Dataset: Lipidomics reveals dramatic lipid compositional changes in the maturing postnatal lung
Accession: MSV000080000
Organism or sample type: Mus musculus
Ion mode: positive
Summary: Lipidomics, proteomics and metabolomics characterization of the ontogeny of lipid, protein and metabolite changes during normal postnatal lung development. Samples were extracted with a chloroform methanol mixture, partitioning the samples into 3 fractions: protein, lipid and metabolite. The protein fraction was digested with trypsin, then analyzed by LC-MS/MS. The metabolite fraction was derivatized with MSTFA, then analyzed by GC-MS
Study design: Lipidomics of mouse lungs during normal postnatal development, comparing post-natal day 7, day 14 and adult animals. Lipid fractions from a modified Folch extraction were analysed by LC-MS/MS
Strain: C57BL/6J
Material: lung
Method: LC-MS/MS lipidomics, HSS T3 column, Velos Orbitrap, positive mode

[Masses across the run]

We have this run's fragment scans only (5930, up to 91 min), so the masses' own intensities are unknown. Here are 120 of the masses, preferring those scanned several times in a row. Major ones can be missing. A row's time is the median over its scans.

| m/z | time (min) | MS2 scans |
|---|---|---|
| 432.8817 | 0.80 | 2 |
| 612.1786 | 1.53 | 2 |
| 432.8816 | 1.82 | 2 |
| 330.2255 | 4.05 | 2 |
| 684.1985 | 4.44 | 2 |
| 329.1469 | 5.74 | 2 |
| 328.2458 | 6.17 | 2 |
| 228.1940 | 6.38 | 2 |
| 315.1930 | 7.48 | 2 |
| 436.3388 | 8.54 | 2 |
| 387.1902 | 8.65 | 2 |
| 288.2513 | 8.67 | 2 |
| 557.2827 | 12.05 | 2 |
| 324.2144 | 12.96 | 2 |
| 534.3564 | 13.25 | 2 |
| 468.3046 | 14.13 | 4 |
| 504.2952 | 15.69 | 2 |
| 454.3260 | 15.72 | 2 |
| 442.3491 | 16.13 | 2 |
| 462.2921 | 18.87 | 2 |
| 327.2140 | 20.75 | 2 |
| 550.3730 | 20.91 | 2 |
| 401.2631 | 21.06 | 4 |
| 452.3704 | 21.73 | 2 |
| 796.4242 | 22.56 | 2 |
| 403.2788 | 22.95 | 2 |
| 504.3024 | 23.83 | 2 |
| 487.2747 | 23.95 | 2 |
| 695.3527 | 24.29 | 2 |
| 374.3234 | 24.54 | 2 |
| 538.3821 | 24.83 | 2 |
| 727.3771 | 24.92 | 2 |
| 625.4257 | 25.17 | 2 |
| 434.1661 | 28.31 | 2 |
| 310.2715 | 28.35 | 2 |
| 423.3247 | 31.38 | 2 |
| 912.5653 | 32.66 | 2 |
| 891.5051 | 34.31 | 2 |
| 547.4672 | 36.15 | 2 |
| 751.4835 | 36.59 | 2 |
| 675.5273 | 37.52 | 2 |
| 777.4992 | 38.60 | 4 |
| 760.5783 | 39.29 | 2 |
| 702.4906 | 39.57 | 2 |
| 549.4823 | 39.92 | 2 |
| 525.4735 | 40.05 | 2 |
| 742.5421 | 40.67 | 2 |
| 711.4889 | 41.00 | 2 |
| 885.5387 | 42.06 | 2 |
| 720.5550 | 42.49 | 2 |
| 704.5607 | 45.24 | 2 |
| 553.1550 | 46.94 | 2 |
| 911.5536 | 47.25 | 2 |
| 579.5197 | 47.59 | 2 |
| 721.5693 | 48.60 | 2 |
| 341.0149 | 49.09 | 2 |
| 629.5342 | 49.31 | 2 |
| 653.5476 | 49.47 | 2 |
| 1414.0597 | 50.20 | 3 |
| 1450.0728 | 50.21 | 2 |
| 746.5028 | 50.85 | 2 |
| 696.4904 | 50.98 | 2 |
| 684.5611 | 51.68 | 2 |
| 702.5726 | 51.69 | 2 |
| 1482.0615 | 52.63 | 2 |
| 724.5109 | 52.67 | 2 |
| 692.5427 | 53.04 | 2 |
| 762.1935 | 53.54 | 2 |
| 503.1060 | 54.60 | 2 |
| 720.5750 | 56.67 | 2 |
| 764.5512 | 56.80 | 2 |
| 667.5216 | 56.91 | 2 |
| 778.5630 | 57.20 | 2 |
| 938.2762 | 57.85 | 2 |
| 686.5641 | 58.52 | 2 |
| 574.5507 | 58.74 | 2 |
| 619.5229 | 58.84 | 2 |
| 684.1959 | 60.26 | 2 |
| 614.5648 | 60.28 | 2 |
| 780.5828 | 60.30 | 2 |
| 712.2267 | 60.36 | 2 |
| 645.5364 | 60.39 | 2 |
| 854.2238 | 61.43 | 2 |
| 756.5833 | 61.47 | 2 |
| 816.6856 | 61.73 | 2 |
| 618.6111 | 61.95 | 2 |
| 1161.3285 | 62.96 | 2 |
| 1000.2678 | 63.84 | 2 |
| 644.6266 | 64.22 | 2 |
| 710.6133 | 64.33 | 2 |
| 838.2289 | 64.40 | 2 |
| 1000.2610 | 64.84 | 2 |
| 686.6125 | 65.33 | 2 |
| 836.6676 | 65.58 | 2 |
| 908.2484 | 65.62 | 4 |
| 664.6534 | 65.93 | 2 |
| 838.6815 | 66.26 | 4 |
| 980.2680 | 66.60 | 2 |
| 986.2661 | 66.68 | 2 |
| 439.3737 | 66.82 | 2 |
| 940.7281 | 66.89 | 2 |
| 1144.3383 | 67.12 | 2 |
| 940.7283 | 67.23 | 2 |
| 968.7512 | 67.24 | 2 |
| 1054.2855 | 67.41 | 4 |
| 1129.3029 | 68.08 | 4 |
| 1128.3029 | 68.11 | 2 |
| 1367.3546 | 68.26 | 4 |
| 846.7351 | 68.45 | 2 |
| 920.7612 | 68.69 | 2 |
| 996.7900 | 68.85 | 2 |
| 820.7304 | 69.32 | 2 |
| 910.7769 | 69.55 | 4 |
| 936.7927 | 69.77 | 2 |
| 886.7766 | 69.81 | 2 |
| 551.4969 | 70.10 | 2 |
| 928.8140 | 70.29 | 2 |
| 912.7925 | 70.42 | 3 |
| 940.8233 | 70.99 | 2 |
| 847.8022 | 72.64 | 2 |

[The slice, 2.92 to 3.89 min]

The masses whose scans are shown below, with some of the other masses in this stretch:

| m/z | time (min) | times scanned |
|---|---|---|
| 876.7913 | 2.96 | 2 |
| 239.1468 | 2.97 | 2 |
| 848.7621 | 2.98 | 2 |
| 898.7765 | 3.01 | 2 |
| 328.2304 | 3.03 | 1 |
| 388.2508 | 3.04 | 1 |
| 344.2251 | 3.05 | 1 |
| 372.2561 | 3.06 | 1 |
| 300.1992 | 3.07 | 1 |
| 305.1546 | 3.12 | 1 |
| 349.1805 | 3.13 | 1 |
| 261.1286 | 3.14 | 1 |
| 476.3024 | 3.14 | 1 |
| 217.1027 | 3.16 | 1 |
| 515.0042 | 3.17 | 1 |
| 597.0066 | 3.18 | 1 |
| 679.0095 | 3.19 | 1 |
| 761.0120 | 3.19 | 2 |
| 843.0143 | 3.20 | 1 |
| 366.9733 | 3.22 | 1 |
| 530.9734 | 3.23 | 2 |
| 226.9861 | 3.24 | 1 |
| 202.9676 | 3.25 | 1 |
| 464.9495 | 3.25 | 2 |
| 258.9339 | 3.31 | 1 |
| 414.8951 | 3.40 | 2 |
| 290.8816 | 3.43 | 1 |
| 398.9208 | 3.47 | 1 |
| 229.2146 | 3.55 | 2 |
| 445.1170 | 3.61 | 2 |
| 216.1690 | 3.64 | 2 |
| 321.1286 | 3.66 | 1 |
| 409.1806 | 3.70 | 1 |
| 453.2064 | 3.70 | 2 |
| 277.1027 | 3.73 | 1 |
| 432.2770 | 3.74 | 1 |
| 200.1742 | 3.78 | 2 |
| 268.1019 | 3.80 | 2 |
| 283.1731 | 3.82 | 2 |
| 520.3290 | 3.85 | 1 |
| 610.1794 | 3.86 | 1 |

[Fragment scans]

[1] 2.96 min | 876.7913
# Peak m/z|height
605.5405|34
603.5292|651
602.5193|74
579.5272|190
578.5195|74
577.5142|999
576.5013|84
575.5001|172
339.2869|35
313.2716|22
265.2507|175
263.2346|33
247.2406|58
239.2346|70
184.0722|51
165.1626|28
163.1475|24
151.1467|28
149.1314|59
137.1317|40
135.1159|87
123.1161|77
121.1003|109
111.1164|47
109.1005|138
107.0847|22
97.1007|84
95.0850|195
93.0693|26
Lipid: TG 52:2 (C55H102O6, [M+NH4]+). Sum composition; the individual chains are not resolved.
Assigned peaks: 603.5292 C39H71O4+ | 577.5142 C37H69O4+ | 575.5001 C37H67O4+ | 265.2507 C18H33O+ | 247.2406 C18H31+ | 239.2346 C16H31O+ | 149.1314 C11H17+ | 135.1159 C10H15+ | 123.1161 C9H15+ | 121.1003 C9H13+ | 111.1164 C8H15+ | 109.1005 C8H13+ | 97.1007 C7H13+ | 95.0850 C7H11+

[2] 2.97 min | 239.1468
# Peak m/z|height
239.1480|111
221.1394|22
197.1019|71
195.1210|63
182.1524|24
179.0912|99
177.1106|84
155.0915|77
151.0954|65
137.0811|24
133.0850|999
C10H22O6, seen as [M+H]+; assigned to pentaethylene glycol, OCCOCCOCCOCCOCCO. Confidence 0.91. Class: Organooxygen compounds.
Chance of each structure for C10H22O6 [M+H]+: 0.91 pentaethylene glycol, OCCOCCOCCOCCOCCO | 0.09 something else
Assigned peaks: 239.1480 precursor | 195.1210 C8H19O5+ | 177.1106 C8H17O4+ (piece *CCOCCOCCOCCO) | 151.0954 C6H15O4+ (piece *OCCOCCOCCO) | 133.0850 C6H13O3+ (piece *CCOCCOCCO)

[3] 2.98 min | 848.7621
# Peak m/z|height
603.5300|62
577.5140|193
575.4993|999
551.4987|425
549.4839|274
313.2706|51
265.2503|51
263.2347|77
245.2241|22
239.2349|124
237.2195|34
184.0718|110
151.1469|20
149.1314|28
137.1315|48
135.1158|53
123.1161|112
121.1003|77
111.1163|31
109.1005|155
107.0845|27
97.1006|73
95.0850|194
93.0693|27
Lipid: TG 50:2 (C53H98O6, [M+NH4]+). Sum composition; the individual chains are not resolved.
Assigned peaks: 603.5300 C39H71O4+ | 577.5140 C37H69O4+ | 575.4993 C37H67O4+ | 551.4987 C35H67O4+ | 549.4839 C35H65O4+ | 313.2706 C19H37O3+ | 265.2503 C18H33O+ | 263.2347 C18H31O+ | 239.2349 C16H31O+ | 137.1315 C10H17+ | 135.1158 C10H15+ | 123.1161 C9H15+ | 121.1003 C9H13+ | 109.1005 C8H13+ | 97.1006 C7H13+ | 95.0850 C7H11+

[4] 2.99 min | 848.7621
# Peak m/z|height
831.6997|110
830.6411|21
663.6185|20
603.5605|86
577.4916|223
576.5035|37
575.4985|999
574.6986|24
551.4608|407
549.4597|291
Likely formula C53H98O6 ([M+NH4]+, ion C53H102NO6+). Confidence 0.99. Class: Glycerolipids.
Assigned peaks: 575.4985 C37H67O4+ | 551.4608 C34H63O5+

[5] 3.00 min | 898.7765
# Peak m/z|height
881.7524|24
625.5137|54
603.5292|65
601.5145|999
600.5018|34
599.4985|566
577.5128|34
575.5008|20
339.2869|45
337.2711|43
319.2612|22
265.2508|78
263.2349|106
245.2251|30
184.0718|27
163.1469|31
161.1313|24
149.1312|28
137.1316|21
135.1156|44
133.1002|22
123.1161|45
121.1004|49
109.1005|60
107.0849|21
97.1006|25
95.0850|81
Ion formula C55H105NNaO6+; adduct and structure open. This ion alone may not settle the call. Confidence 0.98.
Assigned peaks: 625.5137 C39H70NaO4+ | 599.4985 C37H68NaO4+ | 339.2869 C21H39O3+ | 337.2711 C21H37O3+ | 265.2508 C18H33O+ | 263.2349 C18H31O+ | 135.1156 C10H15+ | 123.1161 C9H15+ | 121.1004 C9H13+ | 109.1005 C8H13+ | 95.0850 C7H11+

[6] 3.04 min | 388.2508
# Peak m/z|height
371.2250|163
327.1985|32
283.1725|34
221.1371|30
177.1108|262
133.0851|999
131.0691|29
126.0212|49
C16H34O9, seen as [M+NH4]+; assigned to Octaethylene glycol, OCCOCCOCCOCCOCCOCCOCCOCCO. Confidence 0.92. Class: Organooxygen compounds.
Chance of each structure for C16H34O9 [M+NH4]+: 0.92 Octaethylene glycol, OCCOCCOCCOCCOCCOCCOCCOCCO | 0.08 something else
Assigned peaks: 371.2250 C16H35O9+ | 177.1108 C8H17O4+ (piece *CCOCCOCCOCCO) | 133.0851 C6H13O3+ (piece *CCOCCOCCO)

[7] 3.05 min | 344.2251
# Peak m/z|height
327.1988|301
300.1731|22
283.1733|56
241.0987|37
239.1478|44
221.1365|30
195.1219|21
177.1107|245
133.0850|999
C14H30O8, seen as [M+NH4]+; assigned to heptaethylene glycol, OCCOCCOCCOCCOCCOCCOCCO. Confidence 0.99. Class: Organooxygen compounds.
Chance of each structure for C14H30O8 [M+NH4]+: 0.99 heptaethylene glycol, OCCOCCOCCOCCOCCOCCOCCO | 0.01 something else
Assigned peaks: 327.1988 C14H31O8+ | 283.1733 C12H27O7+ (piece *OCCOCCOCCOCCOCCOCCO) | 239.1478 C10H23O6+ (piece *OCCOCCOCCOCCOCCO) | 177.1107 C8H17O4+ (piece *CCOCCOCCOCCO) | 133.0850 C6H13O3+ (piece *CCOCCOCCO)

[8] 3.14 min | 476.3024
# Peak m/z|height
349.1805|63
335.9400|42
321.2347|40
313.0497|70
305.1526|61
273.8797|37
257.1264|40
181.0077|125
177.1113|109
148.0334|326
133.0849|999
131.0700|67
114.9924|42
Tentatively decaethylene glycol, OCCOCCOCCOCCOCCOCCOCCOCCOCCOCCO (C20H42O11, [M+NH4]+). Confidence 0.70.
Chance of each structure for C20H42O11 [M+NH4]+: 0.70 decaethylene glycol, OCCOCCOCCOCCOCCOCCOCCOCCOCCOCCO | 0.30 something else
Assigned peaks: 177.1113 C8H17O4+ | 133.0849 C6H13O3+ | 131.0700 C6H11O3+

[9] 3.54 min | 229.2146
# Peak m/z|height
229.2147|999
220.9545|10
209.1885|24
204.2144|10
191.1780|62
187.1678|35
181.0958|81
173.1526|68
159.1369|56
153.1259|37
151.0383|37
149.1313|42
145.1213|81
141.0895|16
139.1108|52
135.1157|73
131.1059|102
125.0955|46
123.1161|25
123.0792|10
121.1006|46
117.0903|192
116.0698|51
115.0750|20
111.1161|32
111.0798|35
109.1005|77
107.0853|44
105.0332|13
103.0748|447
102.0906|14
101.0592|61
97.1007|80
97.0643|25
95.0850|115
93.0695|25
Likely formula C14H28O2 ([M+H]+, ion C14H29O2+). Confidence 0.97. Class: Fatty Acyls.
Assigned peaks: 229.2147 precursor | 187.1678 C11H23O2+ | 173.1526 C10H21O2+ | 159.1369 C9H19O2+ | 149.1313 C11H17+ | 145.1213 C8H17O2+ | 131.1059 C7H15O2+ | 125.0955 C8H13O+ | 123.1161 C9H15+ | 121.1006 C9H13+ | 117.0903 C6H13O2+ | 115.0750 C6H11O2+ | 111.1161 C8H15+ | 111.0798 C7H11O+ | 109.1005 C8H13+ | 107.0853 C8H11+ | 103.0748 C5H11O2+ | 101.0592 C5H9O2+ | 97.1007 C7H13+ | 97.0643 C6H9O+ | 95.0850 C7H11+ | 93.0695 C7H9+

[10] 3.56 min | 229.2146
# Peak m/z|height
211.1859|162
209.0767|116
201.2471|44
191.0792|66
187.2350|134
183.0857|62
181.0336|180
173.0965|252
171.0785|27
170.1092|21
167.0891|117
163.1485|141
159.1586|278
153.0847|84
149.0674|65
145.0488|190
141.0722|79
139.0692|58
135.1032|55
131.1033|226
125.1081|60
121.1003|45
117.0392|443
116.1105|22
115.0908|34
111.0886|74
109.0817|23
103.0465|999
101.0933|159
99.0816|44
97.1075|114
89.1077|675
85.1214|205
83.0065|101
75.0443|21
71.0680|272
Ion formula C14H29O2+; adduct and structure open. A better scan would help confirm this. Some main peaks are unassigned, so the spectrum may be mixed.

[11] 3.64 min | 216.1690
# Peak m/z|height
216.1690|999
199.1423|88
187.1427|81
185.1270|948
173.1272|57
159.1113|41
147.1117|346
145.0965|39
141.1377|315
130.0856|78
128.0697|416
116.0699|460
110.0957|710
Likely formula C10H21N3O2 ([M+H]+, ion C10H22N3O2+). Confidence 0.82. Class: Carboxylic acids and derivatives.
Assigned peaks: 216.1690 precursor | 199.1423 C10H19N2O2+ | 187.1427 C9H19N2O2+ | 185.1270 C9H17N2O2+ | 173.1272 C8H17N2O2+ | 159.1113 C7H15N2O2+ | 147.1117 C6H15N2O2+ | 145.0965 C6H13N2O2+ | 141.1377 C8H17N2+ | 130.0856 C6H12NO2+ | 128.0697 C6H10NO2+ | 116.0699 C5H10NO2+ | 110.0957 C7H12N+

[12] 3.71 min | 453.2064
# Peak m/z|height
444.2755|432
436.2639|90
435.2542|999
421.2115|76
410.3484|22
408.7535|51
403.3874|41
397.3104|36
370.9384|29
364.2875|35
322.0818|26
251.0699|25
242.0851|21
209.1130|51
Best ion formula, uncertain: C18H38KO10+. This ion alone may not settle the call. Some main peaks are unassigned, so the spectrum may be mixed.

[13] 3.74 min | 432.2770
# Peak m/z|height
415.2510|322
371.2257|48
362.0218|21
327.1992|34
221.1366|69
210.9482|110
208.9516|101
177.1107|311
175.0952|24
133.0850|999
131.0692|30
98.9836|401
[M+NH4]+ of C18H38O10, probably Nonaethylene glycol, OCCOCCOCCOCCOCCOCCOCCOCCOCCO. Confidence 0.89. Class: Organooxygen compounds.
Chance of each structure for C18H38O10 [M+NH4]+: 0.89 Nonaethylene glycol, OCCOCCOCCOCCOCCOCCOCCOCCOCCO | 0.11 something else
Assigned peaks: 415.2510 C18H39O10+ | 371.2257 C16H35O9+ (piece *OCCOCCOCCOCCOCCOCCOCCOCCO) | 221.1366 C10H21O5+ (piece *CCOCCOCCOCCOCCO) | 177.1107 C8H17O4+ (piece *CCOCCOCCOCCO) | 133.0850 C6H13O3+ (piece *CCOCCOCCO)

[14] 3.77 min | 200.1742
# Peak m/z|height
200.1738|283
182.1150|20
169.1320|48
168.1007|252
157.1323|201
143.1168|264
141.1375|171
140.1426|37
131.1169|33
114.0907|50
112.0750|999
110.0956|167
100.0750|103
Tentative formulas, best first: C10H22N3O+ 0.46. Fragments with one fitting formula: 141.1375 C8H17N2+, 112.0750 C6H10NO+, 110.0956 C7H12N+, 100.0750 C5H10NO+.

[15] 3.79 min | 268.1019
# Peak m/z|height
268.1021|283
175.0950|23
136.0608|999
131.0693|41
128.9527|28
Ion formula C10H14N5O4+; adduct and structure open. Confidence 0.93.
Chance of each structure for C10H13N5O4 [M+H]+: 0.11 2-(6-aminopurin-9-yl)-5-methoxyoxolane-3,4-diol, COC1OC(n2cnc3c(N)ncnc32)C(O)C1O | 0.07 2-(hydroxymethyl)-5-(2-imino-1H-purin-9-yl)oxolane-3,4-diol, N=c1nc2c(c[nH]1)ncn2C1OC(CO)C(O)C1O | 0.07 Adenosine, Nc1ncnc2c1ncn2C1OC(CO)C(O)C1O | 0.75 something else
Assigned peaks: 268.1021 precursor | 136.0608 C5H6N5+ | 131.0693 C6H11O3+

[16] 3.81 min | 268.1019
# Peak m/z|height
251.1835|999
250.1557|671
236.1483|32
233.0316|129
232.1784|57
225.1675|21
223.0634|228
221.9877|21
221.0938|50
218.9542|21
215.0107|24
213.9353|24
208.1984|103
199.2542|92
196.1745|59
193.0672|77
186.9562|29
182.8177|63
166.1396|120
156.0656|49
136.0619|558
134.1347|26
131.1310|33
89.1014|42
Best ion formula, uncertain: C10H14N5O4+. A better scan would help confirm this. Some main peaks are unassigned, so the spectrum may be mixed.

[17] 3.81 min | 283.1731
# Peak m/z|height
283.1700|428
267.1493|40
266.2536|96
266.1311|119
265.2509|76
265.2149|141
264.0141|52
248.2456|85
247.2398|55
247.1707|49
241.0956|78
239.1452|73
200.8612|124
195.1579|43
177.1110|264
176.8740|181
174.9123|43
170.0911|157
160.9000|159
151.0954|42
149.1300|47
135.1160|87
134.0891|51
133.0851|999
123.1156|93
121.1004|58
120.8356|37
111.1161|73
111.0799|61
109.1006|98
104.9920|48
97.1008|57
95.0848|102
Tentatively Hexaethylene glycol, OCCOCCOCCOCCOCCOCCO (C12H26O7, [M+H]+). Confidence 0.58.
Chance of each structure for C12H26O7 [M+H]+: 0.58 Hexaethylene glycol, OCCOCCOCCOCCOCCOCCO | 0.42 something else
Assigned peaks: 283.1700 precursor | 177.1110 C8H17O4+ | 151.0954 C6H15O4+ | 135.1160 C10H15+ | 133.0851 C6H13O3+ | 123.1156 C9H15+ | 121.1004 C9H13+ | 111.1161 C8H15+ | 111.0799 C7H11O+ | 109.1006 C8H13+ | 97.1008 C7H13+ | 95.0848 C7H11+

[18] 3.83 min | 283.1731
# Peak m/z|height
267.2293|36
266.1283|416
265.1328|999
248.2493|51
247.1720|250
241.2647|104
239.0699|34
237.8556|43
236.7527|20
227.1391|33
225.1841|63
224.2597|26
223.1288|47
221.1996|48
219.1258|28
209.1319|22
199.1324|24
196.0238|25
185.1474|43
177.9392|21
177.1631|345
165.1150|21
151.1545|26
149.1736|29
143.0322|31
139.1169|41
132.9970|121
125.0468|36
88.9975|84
Best ion formula, uncertain: C12H27O7+. A better scan would help confirm this. Some main peaks are unassigned, so the spectrum may be mixed.

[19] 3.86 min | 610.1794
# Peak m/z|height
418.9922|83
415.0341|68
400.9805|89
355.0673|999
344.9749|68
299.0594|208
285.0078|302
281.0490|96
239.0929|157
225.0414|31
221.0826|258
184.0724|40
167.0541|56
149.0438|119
Likely siloxane background ion. Confidence 0.95.

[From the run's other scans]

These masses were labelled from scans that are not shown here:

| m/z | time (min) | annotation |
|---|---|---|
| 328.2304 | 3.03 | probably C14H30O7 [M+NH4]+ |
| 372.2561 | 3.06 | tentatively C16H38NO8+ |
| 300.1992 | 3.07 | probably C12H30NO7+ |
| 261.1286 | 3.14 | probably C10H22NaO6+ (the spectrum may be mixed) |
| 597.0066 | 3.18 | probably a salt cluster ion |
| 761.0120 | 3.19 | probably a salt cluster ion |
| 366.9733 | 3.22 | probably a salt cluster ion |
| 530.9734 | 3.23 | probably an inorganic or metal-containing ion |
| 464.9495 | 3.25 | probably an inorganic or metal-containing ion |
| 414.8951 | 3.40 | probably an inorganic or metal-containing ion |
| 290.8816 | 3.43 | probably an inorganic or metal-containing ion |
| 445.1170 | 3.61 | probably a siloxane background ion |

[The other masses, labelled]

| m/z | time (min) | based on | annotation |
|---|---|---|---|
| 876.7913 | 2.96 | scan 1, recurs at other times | TG 52:2, C55H102O6 [M+NH4]+ (perhaps background, or a peak's tail) |
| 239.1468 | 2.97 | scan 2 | pentaethylene glycol, C10H22O6 [M+H]+, usually a lab contaminant |
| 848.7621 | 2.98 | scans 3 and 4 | TG 50:2, C53H98O6 [M+NH4]+ |
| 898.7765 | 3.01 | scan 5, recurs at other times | probably C55H105NNaO6+ (perhaps background, or a peak's tail) |
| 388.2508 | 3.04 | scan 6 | Octaethylene glycol, C16H34O9 [M+NH4]+, usually a lab contaminant |
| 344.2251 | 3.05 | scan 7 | heptaethylene glycol, C14H30O8 [M+NH4]+, usually a lab contaminant |
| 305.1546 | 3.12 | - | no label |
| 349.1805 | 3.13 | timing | probably [M+Na]+ of the molecule that gives 344.2251 (heptaethylene glycol), usually a lab contaminant |
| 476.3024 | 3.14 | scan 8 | tentatively decaethylene glycol, C20H42O11 [M+NH4]+, usually a lab contaminant |
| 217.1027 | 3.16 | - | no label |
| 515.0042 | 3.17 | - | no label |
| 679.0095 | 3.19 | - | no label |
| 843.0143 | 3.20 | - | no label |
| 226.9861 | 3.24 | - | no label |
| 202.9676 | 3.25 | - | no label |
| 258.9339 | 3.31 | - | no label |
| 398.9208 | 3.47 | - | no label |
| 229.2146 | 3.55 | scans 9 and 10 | probably C14H28O2 [M+H]+ |
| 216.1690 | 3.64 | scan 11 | probably C10H21N3O2 [M+H]+ |
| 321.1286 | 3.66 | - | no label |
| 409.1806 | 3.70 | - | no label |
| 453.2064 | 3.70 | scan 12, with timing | probably [M+K]+ of the molecule that gives 432.2770 (likely Nonaethylene glycol), usually a lab contaminant |
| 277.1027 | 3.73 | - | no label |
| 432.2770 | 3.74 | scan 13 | likely Nonaethylene glycol, C18H38O10 [M+NH4]+, usually a lab contaminant |
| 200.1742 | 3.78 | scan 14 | no label |
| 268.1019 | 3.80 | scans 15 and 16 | C10H14N5O4+ |
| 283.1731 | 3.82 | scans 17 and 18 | tentatively Hexaethylene glycol, C12H26O7 [M+H]+, usually a lab contaminant |
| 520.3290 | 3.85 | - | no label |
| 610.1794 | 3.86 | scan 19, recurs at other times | probably a siloxane background ion (perhaps background, or a peak's tail) |

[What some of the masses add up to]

- At 3.05 min, 2 masses probably come from one molecule, heptaethylene glycol (C14H30O8), usually a lab contaminant: 344.2251 [M+NH4]+ and 349.1805 [M+Na]+.
- At 3.74 min, 2 masses probably come from one molecule, likely Nonaethylene glycol (C18H38O10), usually a lab contaminant: 432.2770 [M+NH4]+ and 453.2064 [M+K]+.